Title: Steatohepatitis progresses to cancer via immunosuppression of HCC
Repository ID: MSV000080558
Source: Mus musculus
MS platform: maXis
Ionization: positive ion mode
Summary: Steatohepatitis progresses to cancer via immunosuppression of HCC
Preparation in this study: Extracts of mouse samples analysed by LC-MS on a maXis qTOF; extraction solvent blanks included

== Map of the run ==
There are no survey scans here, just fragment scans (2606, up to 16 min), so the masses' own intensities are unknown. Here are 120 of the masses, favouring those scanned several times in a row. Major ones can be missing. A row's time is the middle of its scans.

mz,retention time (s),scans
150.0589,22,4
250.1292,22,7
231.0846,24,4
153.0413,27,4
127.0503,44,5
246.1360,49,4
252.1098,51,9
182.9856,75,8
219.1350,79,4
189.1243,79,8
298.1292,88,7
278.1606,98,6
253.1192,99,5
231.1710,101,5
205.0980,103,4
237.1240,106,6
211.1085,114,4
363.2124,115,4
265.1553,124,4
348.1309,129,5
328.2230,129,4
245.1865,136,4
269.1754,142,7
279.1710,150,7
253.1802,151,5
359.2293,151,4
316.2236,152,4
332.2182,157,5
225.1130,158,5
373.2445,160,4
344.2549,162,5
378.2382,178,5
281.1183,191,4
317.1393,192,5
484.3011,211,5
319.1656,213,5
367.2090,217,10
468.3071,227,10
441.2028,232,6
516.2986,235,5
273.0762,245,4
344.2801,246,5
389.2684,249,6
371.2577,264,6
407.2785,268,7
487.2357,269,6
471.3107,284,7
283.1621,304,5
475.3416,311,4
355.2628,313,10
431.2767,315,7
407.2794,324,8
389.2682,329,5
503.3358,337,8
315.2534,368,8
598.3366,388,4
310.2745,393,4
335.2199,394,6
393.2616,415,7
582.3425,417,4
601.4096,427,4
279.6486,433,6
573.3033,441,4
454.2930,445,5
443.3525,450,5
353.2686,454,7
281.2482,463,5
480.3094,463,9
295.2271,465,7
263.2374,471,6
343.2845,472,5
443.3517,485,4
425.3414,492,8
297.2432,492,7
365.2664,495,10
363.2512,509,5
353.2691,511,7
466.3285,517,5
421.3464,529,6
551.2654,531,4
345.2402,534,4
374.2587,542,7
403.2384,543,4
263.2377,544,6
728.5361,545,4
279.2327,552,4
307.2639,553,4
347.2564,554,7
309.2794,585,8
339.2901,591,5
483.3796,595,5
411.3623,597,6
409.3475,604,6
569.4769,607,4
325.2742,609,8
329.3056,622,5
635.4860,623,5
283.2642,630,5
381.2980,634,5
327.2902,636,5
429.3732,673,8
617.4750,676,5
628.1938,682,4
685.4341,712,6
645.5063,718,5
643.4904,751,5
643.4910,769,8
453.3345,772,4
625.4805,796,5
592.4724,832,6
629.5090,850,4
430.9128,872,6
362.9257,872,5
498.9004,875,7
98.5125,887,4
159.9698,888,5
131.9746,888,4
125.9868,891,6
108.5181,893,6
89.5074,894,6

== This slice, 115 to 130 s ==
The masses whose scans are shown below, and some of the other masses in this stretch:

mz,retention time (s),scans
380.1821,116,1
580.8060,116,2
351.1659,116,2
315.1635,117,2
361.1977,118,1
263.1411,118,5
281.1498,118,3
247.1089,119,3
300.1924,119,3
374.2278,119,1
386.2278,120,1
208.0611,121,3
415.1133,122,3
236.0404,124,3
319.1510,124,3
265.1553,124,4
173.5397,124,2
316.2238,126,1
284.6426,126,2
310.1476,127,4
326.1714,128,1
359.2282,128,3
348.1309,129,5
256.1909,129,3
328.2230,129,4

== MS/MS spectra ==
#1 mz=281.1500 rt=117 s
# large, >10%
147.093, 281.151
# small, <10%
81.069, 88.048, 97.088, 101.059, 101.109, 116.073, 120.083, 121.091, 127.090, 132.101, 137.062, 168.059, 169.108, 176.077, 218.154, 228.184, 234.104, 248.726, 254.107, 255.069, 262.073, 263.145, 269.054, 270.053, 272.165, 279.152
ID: Ion formula C14H21N2O4+; adduct and structure open. A better scan would help confirm this.

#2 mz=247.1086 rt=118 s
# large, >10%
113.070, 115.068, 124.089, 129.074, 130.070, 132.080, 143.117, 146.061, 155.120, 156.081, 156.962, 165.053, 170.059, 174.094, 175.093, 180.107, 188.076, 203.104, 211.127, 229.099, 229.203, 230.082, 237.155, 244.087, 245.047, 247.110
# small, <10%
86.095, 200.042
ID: Tentative composition C13H15N2O3+.

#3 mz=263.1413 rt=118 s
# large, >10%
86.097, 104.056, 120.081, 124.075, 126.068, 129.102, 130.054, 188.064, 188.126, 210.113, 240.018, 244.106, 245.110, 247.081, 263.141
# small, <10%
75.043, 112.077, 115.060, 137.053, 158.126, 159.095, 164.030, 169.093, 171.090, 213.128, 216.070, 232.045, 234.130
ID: C11H23N2O3S+; most likely C11H22N2O3S as [M+H]+. No structure assigned. A better scan would help confirm this.
Peaks:
- m/z 75.043 C3H7O2+
- m/z 86.097 C5H12N+
- m/z 112.077 C6H10NO+
- m/z 120.081 C8H10N+
- m/z 124.075 C7H10NO+
- m/z 129.102 C6H13N2O+
- m/z 159.095 C7H15N2S+
- m/z 263.141 C11H23N2O3S+ precursor

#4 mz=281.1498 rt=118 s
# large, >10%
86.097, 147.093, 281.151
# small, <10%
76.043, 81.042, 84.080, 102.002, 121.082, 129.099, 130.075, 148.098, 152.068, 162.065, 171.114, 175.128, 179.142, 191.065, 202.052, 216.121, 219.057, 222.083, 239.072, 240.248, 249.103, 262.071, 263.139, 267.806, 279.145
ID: Ion formula C14H21N2O4+; adduct and structure open. A better scan would help confirm this.

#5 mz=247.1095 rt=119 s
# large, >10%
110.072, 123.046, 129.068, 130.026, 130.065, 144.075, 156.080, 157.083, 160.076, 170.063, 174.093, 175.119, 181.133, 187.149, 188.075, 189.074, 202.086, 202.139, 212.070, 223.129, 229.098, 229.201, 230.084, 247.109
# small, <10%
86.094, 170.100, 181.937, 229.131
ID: Tentative composition C13H15N2O3+.

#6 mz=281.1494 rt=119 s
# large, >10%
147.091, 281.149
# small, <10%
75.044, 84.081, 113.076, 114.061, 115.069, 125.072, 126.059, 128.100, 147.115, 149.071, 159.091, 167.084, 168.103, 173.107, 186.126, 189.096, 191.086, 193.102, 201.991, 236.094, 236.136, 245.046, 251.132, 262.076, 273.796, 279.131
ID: Tentative composition C14H21N2O4+. A better scan would help confirm this.

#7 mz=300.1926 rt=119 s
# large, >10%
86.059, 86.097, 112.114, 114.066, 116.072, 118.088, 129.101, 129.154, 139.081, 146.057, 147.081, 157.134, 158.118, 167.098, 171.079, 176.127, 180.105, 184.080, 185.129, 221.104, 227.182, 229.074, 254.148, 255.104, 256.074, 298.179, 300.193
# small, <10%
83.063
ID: C14H26N3O4+; most likely C14H25N3O4 as [M+H]+. No structure assigned. A better scan would help confirm this.
Structure candidates for C14H25N3O4 [M+H]+, most likely first:
- 0.12 Leu-Ala-Pro, CC(C)CC(N)C(=O)NC(C)C(=O)N1CCCC1C(=O)O
- 0.11 Ala-Ile-Pro, CCC(C)C(NC(=O)C(C)N)C(=O)N1CCCC1C(=O)O
- 0.09 Ile-Ala-Pro, CCC(C)C(N)C(=O)NC(C)C(=O)N1CCCC1C(=O)O
- 0.06 Ala-Leu-Pro, CC(C)CC(NC(=O)C(C)N)C(=O)N1CCCC1C(=O)O
- 0.62 none of these
Peaks:
- m/z 86.059 C4H8NO+
- m/z 86.097 C5H12N+
- m/z 114.066 C4H8N3O+
- m/z 116.072 C5H10NO2+
- m/z 146.057 C4H8N3O3+
- m/z 147.081 C10H11O+
- m/z 157.134 C8H17N2O+
- m/z 158.118 C8H16NO2+
- m/z 171.079 C12H11O+
- m/z 185.129 C9H17N2O2+
- m/z 254.148 C12H20N3O3+
- m/z 300.193 C14H26N3O4+ precursor

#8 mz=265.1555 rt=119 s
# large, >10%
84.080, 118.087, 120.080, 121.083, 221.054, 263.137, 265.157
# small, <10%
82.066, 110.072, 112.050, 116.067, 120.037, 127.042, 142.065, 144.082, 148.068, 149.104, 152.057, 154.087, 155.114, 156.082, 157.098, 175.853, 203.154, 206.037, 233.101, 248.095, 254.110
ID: C14H21N2O3+; most likely C14H20N2O3 as [M+H]+. No structure assigned. Likely class: Carboxylic acids and derivatives.
Structure candidates for C14H20N2O3 [M+H]+, most likely first:
- 0.14 Phenylalanylvaline, CC(C)C(NC(=O)C(N)Cc1ccccc1)C(=O)O
- 0.86 none of these
Peaks:
- m/z 82.066 C5H8N+
- m/z 84.080 C5H10N+
- m/z 118.087 C5H12NO2+
- m/z 120.080 C8H10N+
- m/z 142.065 C10H8N+
- m/z 144.082 C10H10N+
- m/z 154.087 C8H12NO2+
- m/z 156.082 C11H10N+
- m/z 157.098 C7H13N2O2+
- m/z 203.154 C13H19N2+
- m/z 265.157 C14H21N2O3+ precursor

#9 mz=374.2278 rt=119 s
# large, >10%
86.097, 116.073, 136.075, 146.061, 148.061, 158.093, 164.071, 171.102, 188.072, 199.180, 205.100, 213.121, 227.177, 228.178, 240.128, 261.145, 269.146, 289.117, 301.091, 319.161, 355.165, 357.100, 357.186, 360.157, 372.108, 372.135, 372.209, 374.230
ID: C17H32N3O6+; most likely C17H31N3O6 as [M+H]+. No structure assigned. A better scan would help confirm this.
Structure candidates for C17H31N3O6 [M+H]+, most likely first:
- 0.08 Leu-Leu-Glu, CC(C)CC(N)C(=O)NC(CC(C)C)C(=O)NC(CCC(=O)O)C(=O)O
- 0.04 Ile-Ile-Glu, CCC(C)C(N)C(=O)NC(C(=O)NC(CCC(=O)O)C(=O)O)C(C)CC
- 0.04 Leu-Ile-Glu, CCC(C)C(NC(=O)C(N)CC(C)C)C(=O)NC(CCC(=O)O)C(=O)O
- 0.03 Ile-Leu-Glu, CCC(C)C(N)C(=O)NC(CC(C)C)C(=O)NC(CCC(=O)O)C(=O)O
- 0.81 none of these
Peaks:
- m/z 86.097 C5H12N+
- m/z 136.075 C8H10NO+
- m/z 146.061 C9H8NO+
- m/z 148.061 C5H10NO4+
- m/z 158.093 C6H12N3O2+
- m/z 164.071 C9H10NO2+
- m/z 171.102 C9H15O3+
- m/z 188.072 C11H10NO2+
- m/z 199.180 C11H23N2O+
- m/z 205.100 C16H13+
- m/z 227.177 C12H23N2O2+
- m/z 261.145 C11H21N2O5+
- m/z 374.230 C17H32N3O6+ precursor

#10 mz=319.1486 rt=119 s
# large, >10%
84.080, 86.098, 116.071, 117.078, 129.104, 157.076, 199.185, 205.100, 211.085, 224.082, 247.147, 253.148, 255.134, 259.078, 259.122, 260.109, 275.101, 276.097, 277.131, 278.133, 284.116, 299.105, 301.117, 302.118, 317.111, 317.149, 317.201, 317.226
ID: Losses from the precursor: CH2O2 + H2O to 255.134, C8H13NO5 to 116.071. Small ions: 116.071 C5H10NO2+, 86.098 C5H12N+, 84.080 C5H10N+.

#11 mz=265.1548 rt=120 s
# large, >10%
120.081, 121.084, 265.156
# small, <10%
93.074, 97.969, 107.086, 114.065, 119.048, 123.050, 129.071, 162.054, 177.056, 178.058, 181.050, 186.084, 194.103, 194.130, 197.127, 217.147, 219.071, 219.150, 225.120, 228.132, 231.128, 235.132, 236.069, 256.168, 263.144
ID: C14H21N2O3+; most likely C14H20N2O3 as [M+H]+. No structure assigned.
Structure candidates for C14H20N2O3 [M+H]+, most likely first:
- 0.21 Phenylalanylvaline, CC(C)C(NC(=O)C(N)Cc1ccccc1)C(=O)O
- 0.79 none of these
Peaks:
- m/z 107.086 C8H11+
- m/z 119.048 C8H7O+
- m/z 120.081 C8H10N+
- m/z 129.071 C10H9+
- m/z 162.054 C9H8NO2+
- m/z 177.056 C10H9O3+
- m/z 197.127 C10H17N2O2+
- m/z 219.150 C13H19N2O+
- m/z 265.156 C14H21N2O3+ precursor

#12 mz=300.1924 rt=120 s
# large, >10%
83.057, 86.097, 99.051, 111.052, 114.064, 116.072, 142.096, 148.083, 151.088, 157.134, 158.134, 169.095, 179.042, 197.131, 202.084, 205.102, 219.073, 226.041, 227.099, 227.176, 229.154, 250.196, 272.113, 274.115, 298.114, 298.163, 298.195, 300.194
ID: Tentative composition C14H26N3O4+.

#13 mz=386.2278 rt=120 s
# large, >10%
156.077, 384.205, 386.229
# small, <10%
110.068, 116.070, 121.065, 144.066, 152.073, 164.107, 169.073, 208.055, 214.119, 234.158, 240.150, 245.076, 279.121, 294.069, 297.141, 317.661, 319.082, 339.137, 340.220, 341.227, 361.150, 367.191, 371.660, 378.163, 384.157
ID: Tentative composition C18H32N3O6+. A better scan would help confirm this.

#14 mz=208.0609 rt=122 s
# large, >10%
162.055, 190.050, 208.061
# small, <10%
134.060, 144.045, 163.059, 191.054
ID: Ion formula C10H10NO4+; adduct and structure open.
Peaks:
- m/z 144.045 C9H6NO+
- m/z 162.055 C9H8NO2+
- m/z 190.050 C10H8NO3+
- m/z 208.061 C10H10NO4+ precursor

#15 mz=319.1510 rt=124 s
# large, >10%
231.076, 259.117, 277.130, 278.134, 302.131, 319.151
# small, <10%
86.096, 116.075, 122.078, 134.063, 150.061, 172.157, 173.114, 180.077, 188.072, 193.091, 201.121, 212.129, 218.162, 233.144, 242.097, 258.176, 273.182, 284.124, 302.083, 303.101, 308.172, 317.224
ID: Tentative composition C14H19N6O3+. A better scan would help confirm this.
Peaks:
- m/z 86.096 C5H12N+
- m/z 180.077 C8H10N3O2+
- m/z 188.072 C11H10NO2+
- m/z 231.076 C12H11N2O3+
- m/z 259.117 C13H15N4O2+
- m/z 277.130 C13H17N4O3+
- m/z 319.151 C14H19N6O3+ precursor

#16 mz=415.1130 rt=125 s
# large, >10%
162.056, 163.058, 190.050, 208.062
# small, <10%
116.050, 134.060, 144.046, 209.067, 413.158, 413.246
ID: Ion formula C20H19N2O8+; adduct and structure open.
Peaks:
- m/z 162.056 C9H8NO2+
- m/z 190.050 C10H8NO3+
- m/z 208.062 C10H10NO4+

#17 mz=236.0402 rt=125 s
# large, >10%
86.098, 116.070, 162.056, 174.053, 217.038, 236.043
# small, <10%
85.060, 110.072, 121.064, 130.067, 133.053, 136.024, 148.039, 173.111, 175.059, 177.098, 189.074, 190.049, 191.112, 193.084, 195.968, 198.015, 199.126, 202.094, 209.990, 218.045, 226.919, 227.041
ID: Unassigned.

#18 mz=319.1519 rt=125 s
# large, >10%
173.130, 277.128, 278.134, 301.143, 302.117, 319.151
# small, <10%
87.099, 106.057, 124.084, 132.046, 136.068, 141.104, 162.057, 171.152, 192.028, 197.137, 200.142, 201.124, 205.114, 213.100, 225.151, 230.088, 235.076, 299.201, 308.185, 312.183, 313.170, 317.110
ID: Tentative composition C14H19N6O3+. A better scan would help confirm this.

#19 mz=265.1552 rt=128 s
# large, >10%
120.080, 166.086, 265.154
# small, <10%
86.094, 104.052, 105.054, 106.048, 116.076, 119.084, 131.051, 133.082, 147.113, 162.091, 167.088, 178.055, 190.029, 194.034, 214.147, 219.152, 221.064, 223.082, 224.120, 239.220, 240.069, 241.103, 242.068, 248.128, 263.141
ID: C14H21N2O3+; most likely C14H20N2O3 as [M+H]+. No structure assigned.
Structure candidates for C14H20N2O3 [M+H]+, most likely first:
- 0.29 2-(5-aminopentanoylamino)-3-phenylpropanoic acid, NCCCCC(=O)NC(Cc1ccccc1)C(=O)O
- 0.08 2-[3-(ethylamino)propanoylamino]-3-phenylpropanoic acid, CCNCCC(=O)NC(Cc1ccccc1)C(=O)O
- 0.07 2-(4-aminopentanoylamino)-3-phenylpropanoic acid, CC(N)CCC(=O)NC(Cc1ccccc1)C(=O)O
- 0.04 2-(butan-2-ylcarbamoylamino)-3-phenylpropanoic acid, CCC(C)NC(=O)NC(Cc1ccccc1)C(=O)O
- 0.52 none of these
Peaks:
- m/z 105.054 C4H9O3+
- m/z 120.080 C8H10N+
- m/z 147.113 C6H15N2O2+
- m/z 162.091 C10H12NO+
- m/z 166.086 C9H12NO2+
- m/z 219.152 C13H19N2O+
- m/z 248.128 C14H18NO3+
- m/z 265.154 C14H21N2O3+ precursor

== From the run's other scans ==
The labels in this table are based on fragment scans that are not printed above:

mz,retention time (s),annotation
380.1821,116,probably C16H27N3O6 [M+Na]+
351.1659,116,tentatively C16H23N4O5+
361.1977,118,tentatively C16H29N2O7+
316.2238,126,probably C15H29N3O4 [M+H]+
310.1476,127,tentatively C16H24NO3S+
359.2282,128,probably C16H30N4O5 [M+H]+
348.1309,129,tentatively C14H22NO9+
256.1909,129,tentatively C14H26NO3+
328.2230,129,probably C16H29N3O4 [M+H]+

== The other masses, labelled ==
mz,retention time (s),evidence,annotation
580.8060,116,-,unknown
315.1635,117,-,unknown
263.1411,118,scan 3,probably C11H22N2O3S [M+H]+
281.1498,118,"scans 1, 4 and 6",probably C14H21N2O4+
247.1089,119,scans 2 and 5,tentatively C13H15N2O3+
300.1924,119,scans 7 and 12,probably C14H25N3O4 [M+H]+
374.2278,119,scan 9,probably C17H31N3O6 [M+H]+
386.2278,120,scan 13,tentatively C18H32N3O6+
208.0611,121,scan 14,C10H10NO4+
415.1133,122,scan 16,C20H19N2O8+
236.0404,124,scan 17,unknown
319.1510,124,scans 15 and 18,tentatively C14H19N6O3+
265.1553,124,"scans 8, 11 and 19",probably C14H20N2O3 [M+H]+
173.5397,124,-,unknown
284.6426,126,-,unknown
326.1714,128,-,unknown